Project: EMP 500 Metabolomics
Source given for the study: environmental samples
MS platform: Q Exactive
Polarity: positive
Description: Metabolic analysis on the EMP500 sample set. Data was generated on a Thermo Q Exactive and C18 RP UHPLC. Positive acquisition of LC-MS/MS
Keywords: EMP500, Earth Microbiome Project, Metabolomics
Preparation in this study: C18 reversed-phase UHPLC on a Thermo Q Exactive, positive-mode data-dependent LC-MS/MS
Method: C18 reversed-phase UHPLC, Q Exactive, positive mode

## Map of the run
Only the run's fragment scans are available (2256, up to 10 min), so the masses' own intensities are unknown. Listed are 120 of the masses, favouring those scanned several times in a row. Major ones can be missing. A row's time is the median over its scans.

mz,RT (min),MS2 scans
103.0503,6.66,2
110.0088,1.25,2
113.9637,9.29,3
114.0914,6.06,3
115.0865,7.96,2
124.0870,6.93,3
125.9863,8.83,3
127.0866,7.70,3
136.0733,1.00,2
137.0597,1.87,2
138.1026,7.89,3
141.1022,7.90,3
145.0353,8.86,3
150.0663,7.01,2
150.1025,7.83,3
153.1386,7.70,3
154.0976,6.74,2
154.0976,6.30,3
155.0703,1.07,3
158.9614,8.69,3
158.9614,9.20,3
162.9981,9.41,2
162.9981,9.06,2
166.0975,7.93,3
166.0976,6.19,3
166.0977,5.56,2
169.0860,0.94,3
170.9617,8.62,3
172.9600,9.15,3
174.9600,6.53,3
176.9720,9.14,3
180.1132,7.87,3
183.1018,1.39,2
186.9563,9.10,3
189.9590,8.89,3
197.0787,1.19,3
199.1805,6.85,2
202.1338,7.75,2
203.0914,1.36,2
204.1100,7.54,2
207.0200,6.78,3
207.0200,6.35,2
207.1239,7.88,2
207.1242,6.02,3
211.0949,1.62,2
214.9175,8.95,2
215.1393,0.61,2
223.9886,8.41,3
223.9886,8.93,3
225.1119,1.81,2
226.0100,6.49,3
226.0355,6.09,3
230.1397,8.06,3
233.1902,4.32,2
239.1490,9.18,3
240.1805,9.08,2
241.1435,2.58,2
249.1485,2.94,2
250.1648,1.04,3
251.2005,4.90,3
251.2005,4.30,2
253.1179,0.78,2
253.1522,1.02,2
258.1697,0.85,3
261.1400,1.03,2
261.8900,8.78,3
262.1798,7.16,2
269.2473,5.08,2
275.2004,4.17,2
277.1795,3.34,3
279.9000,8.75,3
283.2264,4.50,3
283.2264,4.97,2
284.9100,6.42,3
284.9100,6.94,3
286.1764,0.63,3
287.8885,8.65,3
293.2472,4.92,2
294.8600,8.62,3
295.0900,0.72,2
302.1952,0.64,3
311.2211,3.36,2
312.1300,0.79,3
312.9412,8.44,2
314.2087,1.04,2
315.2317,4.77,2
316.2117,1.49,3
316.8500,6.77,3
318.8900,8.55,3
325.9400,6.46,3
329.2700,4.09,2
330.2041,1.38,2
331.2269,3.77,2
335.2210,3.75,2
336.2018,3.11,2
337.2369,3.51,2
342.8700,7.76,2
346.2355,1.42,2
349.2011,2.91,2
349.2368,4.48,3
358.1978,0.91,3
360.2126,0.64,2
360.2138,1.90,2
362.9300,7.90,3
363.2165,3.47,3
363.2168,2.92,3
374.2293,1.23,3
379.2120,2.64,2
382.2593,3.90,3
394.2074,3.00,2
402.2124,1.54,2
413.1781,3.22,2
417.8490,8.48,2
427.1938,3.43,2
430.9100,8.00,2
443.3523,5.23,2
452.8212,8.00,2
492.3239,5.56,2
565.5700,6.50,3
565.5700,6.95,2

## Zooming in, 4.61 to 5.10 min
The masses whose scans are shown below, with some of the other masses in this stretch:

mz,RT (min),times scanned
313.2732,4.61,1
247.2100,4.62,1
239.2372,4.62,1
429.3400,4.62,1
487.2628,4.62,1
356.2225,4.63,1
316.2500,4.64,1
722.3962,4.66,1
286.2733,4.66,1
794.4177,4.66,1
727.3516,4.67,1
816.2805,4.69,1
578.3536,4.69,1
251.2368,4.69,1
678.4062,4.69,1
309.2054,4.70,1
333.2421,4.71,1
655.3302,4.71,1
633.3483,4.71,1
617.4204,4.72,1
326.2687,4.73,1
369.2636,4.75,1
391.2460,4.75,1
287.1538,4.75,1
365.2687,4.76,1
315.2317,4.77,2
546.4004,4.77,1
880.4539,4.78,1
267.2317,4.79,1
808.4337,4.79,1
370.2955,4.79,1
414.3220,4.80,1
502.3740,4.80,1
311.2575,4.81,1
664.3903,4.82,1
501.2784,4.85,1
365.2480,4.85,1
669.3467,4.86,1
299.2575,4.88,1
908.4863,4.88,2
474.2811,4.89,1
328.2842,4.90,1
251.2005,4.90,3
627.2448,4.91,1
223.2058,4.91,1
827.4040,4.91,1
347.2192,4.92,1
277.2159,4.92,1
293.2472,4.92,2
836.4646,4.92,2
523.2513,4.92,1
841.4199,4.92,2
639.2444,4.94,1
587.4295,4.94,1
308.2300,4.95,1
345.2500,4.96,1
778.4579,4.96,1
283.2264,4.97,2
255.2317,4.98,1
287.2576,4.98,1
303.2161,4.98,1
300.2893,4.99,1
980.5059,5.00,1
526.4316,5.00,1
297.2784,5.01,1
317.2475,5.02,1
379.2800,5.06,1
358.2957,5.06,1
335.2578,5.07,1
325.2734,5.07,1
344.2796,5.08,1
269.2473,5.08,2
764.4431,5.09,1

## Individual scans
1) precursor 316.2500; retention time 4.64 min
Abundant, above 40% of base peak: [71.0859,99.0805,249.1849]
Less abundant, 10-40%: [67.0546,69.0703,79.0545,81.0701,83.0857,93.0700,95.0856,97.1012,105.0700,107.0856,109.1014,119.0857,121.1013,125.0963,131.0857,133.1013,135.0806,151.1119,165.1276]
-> Assigned ions: 249.1849 C16H25O2+, 99.0805 C6H11O+, 81.0701 C6H9+, 71.0859 C5H11+. Likely formula C17H30O4 ([M+NH4]+, ion C17H34NO4+).

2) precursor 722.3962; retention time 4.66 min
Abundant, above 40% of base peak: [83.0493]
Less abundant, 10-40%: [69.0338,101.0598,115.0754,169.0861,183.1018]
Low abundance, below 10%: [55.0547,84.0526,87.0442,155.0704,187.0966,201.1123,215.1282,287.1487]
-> Likely formula C34H56O15 ([M+NH4]+, ion C34H60NO15+). Class: Carboxylic acids and derivatives.

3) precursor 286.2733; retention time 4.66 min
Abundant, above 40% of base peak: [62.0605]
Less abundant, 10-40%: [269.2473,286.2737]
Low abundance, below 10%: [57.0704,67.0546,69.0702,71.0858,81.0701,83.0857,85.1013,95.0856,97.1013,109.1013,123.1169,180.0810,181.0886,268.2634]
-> Losses: H3N (ammonia) to 269.2473. Neutral formula C17H35NO2 ([M+H]+); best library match Pentadecanoyl Ethanolamide, SMILES CCCCCCCCCCCCCCC(=O)NCCO. The spectrum does not place double bonds or branches.

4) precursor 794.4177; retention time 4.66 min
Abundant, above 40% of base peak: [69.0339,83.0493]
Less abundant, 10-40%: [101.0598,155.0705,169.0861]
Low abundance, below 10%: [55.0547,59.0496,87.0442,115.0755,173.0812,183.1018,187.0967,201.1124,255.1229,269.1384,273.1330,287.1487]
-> Likely formula C37H60O17 ([M+NH4]+, ion C37H64NO17+).

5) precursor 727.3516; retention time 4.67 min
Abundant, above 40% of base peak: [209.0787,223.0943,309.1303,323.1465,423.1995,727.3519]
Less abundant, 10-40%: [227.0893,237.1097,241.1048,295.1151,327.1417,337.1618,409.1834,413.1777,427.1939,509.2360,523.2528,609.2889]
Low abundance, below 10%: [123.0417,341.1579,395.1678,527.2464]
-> Appears at about the same time as scan 2, and the two masses fit one molecule, C34H56O15, as [M+NH4]+ there and [M+Na]+ here. The ion is then C34H56NaO15+.

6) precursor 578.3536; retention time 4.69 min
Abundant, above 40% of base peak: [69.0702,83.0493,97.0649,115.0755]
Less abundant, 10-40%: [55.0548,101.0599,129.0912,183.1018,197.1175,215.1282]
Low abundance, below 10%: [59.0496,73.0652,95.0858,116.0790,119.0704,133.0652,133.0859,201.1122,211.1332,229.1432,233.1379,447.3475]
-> Fragments: 115.0755 C6H11O2+, 97.0649 C6H9O+, 83.0493 C5H7O+, 69.0702 C5H9+. Likely formula C28H48O11 ([M+NH4]+, ion C28H52NO11+). Class: Carboxylic acids and derivatives.

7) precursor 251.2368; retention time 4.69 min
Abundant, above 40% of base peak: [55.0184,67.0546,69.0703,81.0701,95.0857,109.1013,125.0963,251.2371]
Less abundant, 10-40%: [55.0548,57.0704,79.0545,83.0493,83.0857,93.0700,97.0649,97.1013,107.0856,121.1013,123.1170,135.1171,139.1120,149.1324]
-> Composition C17H31O+; not identified further.

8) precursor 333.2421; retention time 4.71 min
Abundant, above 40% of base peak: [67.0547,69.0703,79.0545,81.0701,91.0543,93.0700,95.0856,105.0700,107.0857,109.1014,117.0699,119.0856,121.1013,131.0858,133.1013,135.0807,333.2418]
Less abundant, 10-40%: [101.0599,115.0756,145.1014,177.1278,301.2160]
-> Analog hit: FA 20:4;O | [M+H-H2O]+ | delta +30.0106 | +CH2O. Ion formula C21H33O3+. Treat the relationship as a lead only.

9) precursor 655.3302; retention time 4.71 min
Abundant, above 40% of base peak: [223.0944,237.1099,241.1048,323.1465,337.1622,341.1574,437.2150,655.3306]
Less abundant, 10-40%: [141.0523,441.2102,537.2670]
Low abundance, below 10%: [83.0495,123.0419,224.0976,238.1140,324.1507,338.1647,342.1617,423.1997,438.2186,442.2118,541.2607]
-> Tentatively COC(=O)C(OC(=O)C(OC(=O)C(OC(=O)C(OC(=O)C(OC(=O)C(O)C(C)C)C(C)C)C(C)C)C(C)C)C(C)C)C(C)C (C31H52O13, [M+Na]+). Class: Carboxylic acids and derivatives.
Chance of each structure for C31H52O13 [M+Na]+:
COC(=O)C(OC(=O)C(OC(=O)C(OC(=O)C(OC(=O)C(OC(=O)C(O)C(C)C)C(C)C)C(C)C)C(C)C)C(C)C)C(C)C 64%
none of these 36%

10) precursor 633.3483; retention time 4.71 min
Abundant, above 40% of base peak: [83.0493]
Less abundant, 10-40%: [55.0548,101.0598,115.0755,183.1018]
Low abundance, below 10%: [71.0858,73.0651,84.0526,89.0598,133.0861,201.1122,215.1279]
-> Appears at about the same time as scan 9, and the two masses fit one molecule, C31H52O13, as [M+Na]+ there and [M+H]+ here. So this ion is probably C31H53O13+.

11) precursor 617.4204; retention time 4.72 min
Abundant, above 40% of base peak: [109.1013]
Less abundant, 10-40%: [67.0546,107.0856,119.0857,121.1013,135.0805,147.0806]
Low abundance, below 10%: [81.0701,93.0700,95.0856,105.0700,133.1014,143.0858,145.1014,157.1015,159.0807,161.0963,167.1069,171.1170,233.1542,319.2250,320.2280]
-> Fragments: 147.0806 C10H11O+, 135.0805 C9H11O+, 121.1013 C9H13+, 119.0857 C9H11+, 109.1013 C8H13+, 67.0546 C5H7+. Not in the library, but it fragments like Fucoxanthin (CC(=O)OC1CC(C)(C)C(=C=CC(C)=CC=CC(C)=CC=CC=C(C)C=CC=C(C)C(=O)CC23OC2(C)CC(O)CC3(C)C)C(C)(O)C1) offset by -42.0106 = -C2H2O. So [M+H]+ of C40H56O5. Most simply an acetyl group removed, position undetermined. The scaffold is a hypothesis.

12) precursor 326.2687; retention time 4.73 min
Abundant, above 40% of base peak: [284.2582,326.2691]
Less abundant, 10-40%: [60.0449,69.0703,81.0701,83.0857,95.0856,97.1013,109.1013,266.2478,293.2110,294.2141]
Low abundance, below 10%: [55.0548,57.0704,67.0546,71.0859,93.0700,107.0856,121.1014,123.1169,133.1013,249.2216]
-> Composition C19H36NO3+; not identified further.

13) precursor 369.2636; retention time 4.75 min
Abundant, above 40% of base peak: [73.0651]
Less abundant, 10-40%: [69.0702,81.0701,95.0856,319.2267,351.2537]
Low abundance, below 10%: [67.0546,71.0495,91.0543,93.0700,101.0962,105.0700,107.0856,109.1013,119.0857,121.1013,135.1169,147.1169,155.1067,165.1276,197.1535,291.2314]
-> Composition C21H37O5+; not identified further.

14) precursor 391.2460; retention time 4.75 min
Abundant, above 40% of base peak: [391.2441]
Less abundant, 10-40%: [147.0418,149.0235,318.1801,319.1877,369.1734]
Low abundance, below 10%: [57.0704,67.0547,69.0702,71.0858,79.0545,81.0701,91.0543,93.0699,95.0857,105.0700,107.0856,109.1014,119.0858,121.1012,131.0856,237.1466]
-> Assigned product ions: 319.1877 C17H28NaO4+, 149.0235 C8H5O3+, 147.0418 C7H8NaO2+. Likely formula C21H36O5 ([M+Na]+, ion C21H36NaO5+).

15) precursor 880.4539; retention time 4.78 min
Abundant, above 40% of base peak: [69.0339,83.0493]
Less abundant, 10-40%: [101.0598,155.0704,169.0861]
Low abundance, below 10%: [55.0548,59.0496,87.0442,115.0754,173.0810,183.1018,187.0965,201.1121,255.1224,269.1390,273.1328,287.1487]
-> Small ions: 87.0442 C4H7O2+, 55.0548 C4H7+.

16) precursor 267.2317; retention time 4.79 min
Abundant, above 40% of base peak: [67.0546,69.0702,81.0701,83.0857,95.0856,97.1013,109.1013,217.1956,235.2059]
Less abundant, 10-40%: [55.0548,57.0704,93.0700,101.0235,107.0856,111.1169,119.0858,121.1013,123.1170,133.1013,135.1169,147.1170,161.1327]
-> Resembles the [M+H-H2O]+ spectrum of FA 18:1;O methyl ester (m/z 295.2632); the precursor differs by -C2H4. Ion formula C17H31O2+.

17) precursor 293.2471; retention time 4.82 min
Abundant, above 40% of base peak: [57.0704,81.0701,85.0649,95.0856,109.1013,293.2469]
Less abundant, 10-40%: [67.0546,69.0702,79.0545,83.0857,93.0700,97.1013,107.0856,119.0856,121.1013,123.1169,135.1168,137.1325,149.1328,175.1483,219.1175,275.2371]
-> Composition C19H33O2+; not identified further. Class: Fatty Acyls.

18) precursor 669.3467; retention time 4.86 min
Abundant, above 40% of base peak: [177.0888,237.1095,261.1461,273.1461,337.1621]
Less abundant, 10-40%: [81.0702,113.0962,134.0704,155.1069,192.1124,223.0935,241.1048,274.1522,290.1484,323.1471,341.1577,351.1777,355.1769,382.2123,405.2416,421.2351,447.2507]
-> Likely formula C32H54O13 ([M+Na]+, ion C32H54NaO13+). Another ion of the same compound would help confirm this.

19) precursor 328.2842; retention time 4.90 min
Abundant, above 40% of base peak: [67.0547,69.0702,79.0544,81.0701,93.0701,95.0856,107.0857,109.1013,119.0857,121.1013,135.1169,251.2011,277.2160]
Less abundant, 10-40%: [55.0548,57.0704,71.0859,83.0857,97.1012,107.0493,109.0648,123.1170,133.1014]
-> Composition C19H38NO3+; not identified further.

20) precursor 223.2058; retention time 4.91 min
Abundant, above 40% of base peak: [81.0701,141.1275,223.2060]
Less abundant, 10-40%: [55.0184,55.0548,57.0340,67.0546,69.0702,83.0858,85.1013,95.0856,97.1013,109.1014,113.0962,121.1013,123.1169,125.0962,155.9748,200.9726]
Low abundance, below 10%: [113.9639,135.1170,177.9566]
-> Composition C15H27O+; not identified further.

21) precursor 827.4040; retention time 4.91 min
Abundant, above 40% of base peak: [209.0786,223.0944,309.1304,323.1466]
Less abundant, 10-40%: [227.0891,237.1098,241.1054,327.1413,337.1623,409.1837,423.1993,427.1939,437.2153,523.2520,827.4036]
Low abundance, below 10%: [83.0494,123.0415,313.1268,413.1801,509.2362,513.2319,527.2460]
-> Fragments: 323.1466 C15H24NaO6+, 309.1304 C14H22NaO6+, 223.0944 C10H16NaO4+, 209.0786 C9H14NaO4+. Likely formula C39H64O17 ([M+Na]+, ion C39H64NaO17+).

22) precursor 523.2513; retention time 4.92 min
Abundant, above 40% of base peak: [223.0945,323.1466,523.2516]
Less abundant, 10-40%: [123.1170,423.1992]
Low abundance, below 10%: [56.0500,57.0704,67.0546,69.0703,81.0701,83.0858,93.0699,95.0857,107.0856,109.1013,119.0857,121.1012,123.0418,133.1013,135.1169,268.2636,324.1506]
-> Likely formula C25H40O10 ([M+Na]+, ion C25H40NaO10+).
Chance of each structure for C25H40O10 [M+Na]+:
CCC1CC(=O)OC(CC)CC(=O)OC(CC)CC(=O)OC(CC)CC(=O)OC(CC)CC(=O)O1 14%
CC1OC(=O)C(C)C(C)OC(=O)C(C)C(C)OC(=O)C(C)C(C)OC(=O)C(C)C(C)OC(=O)C1C (in silico) 5%
CCCC1OC(=O)C(CCC)OC(=O)C(CCC)OC(=O)C(CCC)OC(=O)C(CCC)OC1=O (in silico) 3%
none of these 78%

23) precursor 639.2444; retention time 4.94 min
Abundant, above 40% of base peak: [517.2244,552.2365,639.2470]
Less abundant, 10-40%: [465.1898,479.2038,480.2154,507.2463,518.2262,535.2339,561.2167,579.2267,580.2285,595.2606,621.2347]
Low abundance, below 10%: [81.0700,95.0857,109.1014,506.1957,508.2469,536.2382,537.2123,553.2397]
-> Neutral losses: H2O to 621.2347, C2H4O2 to 579.2267. Peaks explained: 621.2347 C35H33N4O7+, 579.2267 C33H31N4O6+. Likely formula C35H34N4O8 ([M+H]+, ion C35H35N4O8+). Class: Tetrapyrroles and derivatives.

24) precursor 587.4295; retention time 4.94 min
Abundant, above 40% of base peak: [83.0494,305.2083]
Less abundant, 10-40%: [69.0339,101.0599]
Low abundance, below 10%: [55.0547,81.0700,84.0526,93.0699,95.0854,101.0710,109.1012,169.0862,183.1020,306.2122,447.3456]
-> Small ions: 69.0339 C4H5O+, 55.0547 C4H7+.

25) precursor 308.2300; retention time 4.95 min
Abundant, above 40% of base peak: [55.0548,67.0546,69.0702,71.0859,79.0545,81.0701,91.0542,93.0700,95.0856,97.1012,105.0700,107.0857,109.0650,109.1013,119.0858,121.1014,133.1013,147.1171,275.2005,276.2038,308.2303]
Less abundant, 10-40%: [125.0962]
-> Small ions: 107.0857 C8H11+, 95.0856 C7H11+, 93.0700 C7H9+, 81.0701 C6H9+, 79.0545 C6H7+.

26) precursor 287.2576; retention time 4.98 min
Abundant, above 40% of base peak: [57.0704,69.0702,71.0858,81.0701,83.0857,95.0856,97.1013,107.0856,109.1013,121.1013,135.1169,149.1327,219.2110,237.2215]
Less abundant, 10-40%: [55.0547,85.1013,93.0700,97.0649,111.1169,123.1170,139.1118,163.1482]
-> Fragment formulas: 219.2110 C16H27+, 135.1169 C10H15+, 97.1013 C7H13+, 83.0857 C6H11+, 69.0702 C5H9+, 57.0704 C4H9+. Likely formula C17H34O3 ([M+H]+, ion C17H35O3+). Class: Fatty Acyls.
Chance of each structure for C17H34O3 [M+H]+:
methyl 10-hydroxyhexadecanoate, CCCCCCC(O)CCCCCCCCC(=O)OC 5%
methyl 9-hydroxyhexadecanoate, CCCCCCCC(O)CCCCCCCC(=O)OC 5%
Methyl 16-hydroxyhexadecanoate, COC(=O)CCCCCCCCCCCCCCCO 4%
methyl 8-hydroxyhexadecanoate, CCCCCCCCC(O)CCCCCCC(=O)OC 3%
methyl 7-hydroxyhexadecanoate, CCCCCCCCCC(O)CCCCCC(=O)OC 3%
none of these 80%

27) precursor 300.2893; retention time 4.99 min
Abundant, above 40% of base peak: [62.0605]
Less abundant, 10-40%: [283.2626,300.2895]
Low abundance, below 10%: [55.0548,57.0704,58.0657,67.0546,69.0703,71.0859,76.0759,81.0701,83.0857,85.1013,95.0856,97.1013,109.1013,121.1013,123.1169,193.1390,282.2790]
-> Neutral formula C18H37NO2 ([M+H]+); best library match Palmitoylethanolamide, SMILES CCCCCCCCCCCCCCCC(=O)NCCO. Branching and double-bond position are not determined by this spectrum.

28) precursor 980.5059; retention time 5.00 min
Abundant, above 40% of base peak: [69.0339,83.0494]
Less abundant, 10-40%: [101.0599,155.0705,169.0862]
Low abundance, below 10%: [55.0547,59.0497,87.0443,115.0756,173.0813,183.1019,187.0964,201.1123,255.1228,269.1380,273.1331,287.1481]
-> Small ions: 69.0339 C4H5O+, 55.0547 C4H7+.

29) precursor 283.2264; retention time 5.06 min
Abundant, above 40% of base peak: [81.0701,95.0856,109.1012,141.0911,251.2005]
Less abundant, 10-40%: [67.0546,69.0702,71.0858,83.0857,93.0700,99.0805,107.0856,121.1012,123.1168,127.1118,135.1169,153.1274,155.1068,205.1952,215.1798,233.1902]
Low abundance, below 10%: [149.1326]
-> Neutral losses: CH4O to 251.2005. Fragment formulas: 141.0911 C8H13O2+, 95.0856 C7H11+. Tentatively the lipid FA 16:2;O methyl ester (C17H30O3, [M+H]+).

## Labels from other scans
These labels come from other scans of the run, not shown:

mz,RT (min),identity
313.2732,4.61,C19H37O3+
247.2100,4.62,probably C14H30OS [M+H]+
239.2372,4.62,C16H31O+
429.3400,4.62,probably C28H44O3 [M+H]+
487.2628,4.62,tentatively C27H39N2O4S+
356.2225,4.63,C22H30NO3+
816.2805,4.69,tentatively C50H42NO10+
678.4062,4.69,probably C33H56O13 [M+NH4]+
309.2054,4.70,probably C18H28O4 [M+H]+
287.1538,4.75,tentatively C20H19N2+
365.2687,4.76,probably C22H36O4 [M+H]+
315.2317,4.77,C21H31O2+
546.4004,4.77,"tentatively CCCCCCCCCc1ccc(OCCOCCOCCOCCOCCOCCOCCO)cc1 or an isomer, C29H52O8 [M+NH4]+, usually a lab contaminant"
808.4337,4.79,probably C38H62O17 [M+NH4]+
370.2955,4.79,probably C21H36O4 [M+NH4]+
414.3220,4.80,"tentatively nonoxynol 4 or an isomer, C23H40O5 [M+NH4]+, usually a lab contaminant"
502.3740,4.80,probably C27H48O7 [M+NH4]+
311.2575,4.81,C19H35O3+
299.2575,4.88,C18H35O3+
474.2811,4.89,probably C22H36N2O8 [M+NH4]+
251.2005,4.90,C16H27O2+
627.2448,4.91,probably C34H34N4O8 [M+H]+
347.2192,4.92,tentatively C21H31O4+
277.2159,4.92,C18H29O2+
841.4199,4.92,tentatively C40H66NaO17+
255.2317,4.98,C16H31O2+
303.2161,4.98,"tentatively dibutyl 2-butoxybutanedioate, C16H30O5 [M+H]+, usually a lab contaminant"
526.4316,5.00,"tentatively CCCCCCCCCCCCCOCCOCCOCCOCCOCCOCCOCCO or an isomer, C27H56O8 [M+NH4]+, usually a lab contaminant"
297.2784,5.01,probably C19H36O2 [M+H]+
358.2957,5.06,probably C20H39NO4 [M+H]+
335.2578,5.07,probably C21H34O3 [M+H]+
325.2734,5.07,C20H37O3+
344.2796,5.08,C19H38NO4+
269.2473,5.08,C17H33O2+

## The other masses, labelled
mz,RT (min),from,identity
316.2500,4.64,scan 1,probably C17H30O4 [M+NH4]+
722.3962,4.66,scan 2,probably C34H56O15 [M+NH4]+
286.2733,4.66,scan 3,"putatively Pentadecanoyl Ethanolamide or an isomer, C17H35NO2 [M+H]+"
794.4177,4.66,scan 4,probably C37H60O17 [M+NH4]+
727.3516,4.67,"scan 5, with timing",probably [M+Na]+ of the molecule that gives 722.3962 (C34H56O15)
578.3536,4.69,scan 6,probably C28H48O11 [M+NH4]+
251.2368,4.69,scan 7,C17H31O+
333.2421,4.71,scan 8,C21H33O3+
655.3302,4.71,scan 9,"tentatively COC(=O)C(OC(=O)C(OC(=O)C(OC(=O)C(OC(=O)C(OC(=O)C(O)C(C)C)C(C)C)C(C)C)C(C)C)C(C)C)C(C)C, C31H52O13 [M+Na]+"
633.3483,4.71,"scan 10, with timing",probably [M+H]+ of the molecule that gives 655.3302 (C31H52O13)
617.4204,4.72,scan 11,probably C40H56O5 [M+H]+
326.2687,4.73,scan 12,C19H36NO3+
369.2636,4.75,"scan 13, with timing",probably [M+H]+ of the molecule that gives 391.2460 (C21H36O5)
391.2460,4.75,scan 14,probably C21H36O5 [M+Na]+
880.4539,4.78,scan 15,unknown
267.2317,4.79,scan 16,C17H31O2+
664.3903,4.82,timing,probably [M+NH4]+ of the molecule that gives 669.3467 (C32H54O13)
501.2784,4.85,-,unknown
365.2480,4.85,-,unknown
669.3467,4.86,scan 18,probably C32H54O13 [M+Na]+
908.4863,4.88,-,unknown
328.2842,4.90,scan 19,C19H38NO3+
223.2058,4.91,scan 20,C15H27O+
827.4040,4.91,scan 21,probably C39H64O17 [M+Na]+
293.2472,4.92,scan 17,C19H33O2+
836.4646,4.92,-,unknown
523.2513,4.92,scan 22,probably C25H40O10 [M+Na]+
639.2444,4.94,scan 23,probably C35H34N4O8 [M+H]+
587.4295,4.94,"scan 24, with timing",probably [2M+Na]+ of the molecule that gives 283.2264 (tentatively FA 16:2;O methyl ester)
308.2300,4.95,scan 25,unknown
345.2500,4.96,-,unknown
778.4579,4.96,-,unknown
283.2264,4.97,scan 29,"tentatively FA 16:2;O methyl ester, C17H30O3 [M+H]+"
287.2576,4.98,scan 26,probably C17H34O3 [M+H]+
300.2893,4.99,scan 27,"putatively Palmitoylethanolamide or an isomer, C18H37NO2 [M+H]+"
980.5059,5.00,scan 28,unknown
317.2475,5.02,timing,probably [M+H-H2O]+ of the molecule that gives 335.2578 (C21H34O3)
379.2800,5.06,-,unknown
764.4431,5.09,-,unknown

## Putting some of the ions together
- At 4.66 min, 2 masses probably come from one molecule, C34H56O15: 722.3962 [M+NH4]+ and 727.3516 [M+Na]+.
- At 4.71 min, 2 masses probably come from one molecule, tentatively COC(=O)C(OC(=O)C(OC(=O)C(OC(=O)C(OC(=O)C(OC(=O)C(O)C(C)C)C(C)C)C(C)C)C(C)C)C(C)C)C(C)C (C31H52O13): 655.3302 [M+Na]+ and 633.3483 [M+H]+.
- At 4.75 min, 2 masses probably come from one molecule, C21H36O5: 391.2460 [M+Na]+ and 369.2636 [M+H]+.
- At 4.86 min, 2 masses probably come from one molecule, C32H54O13: 669.3467 [M+Na]+ and 664.3903 [M+NH4]+.
- At 4.97 min, 2 masses probably come from one molecule, tentatively FA 16:2;O methyl ester (C17H30O3): 283.2264 [M+H]+ and 587.4295 [2M+Na]+.
- At 5.07 min, 2 masses probably come from one molecule, C21H34O3: 335.2578 [M+H]+ and 317.2475 [M+H-H2O]+.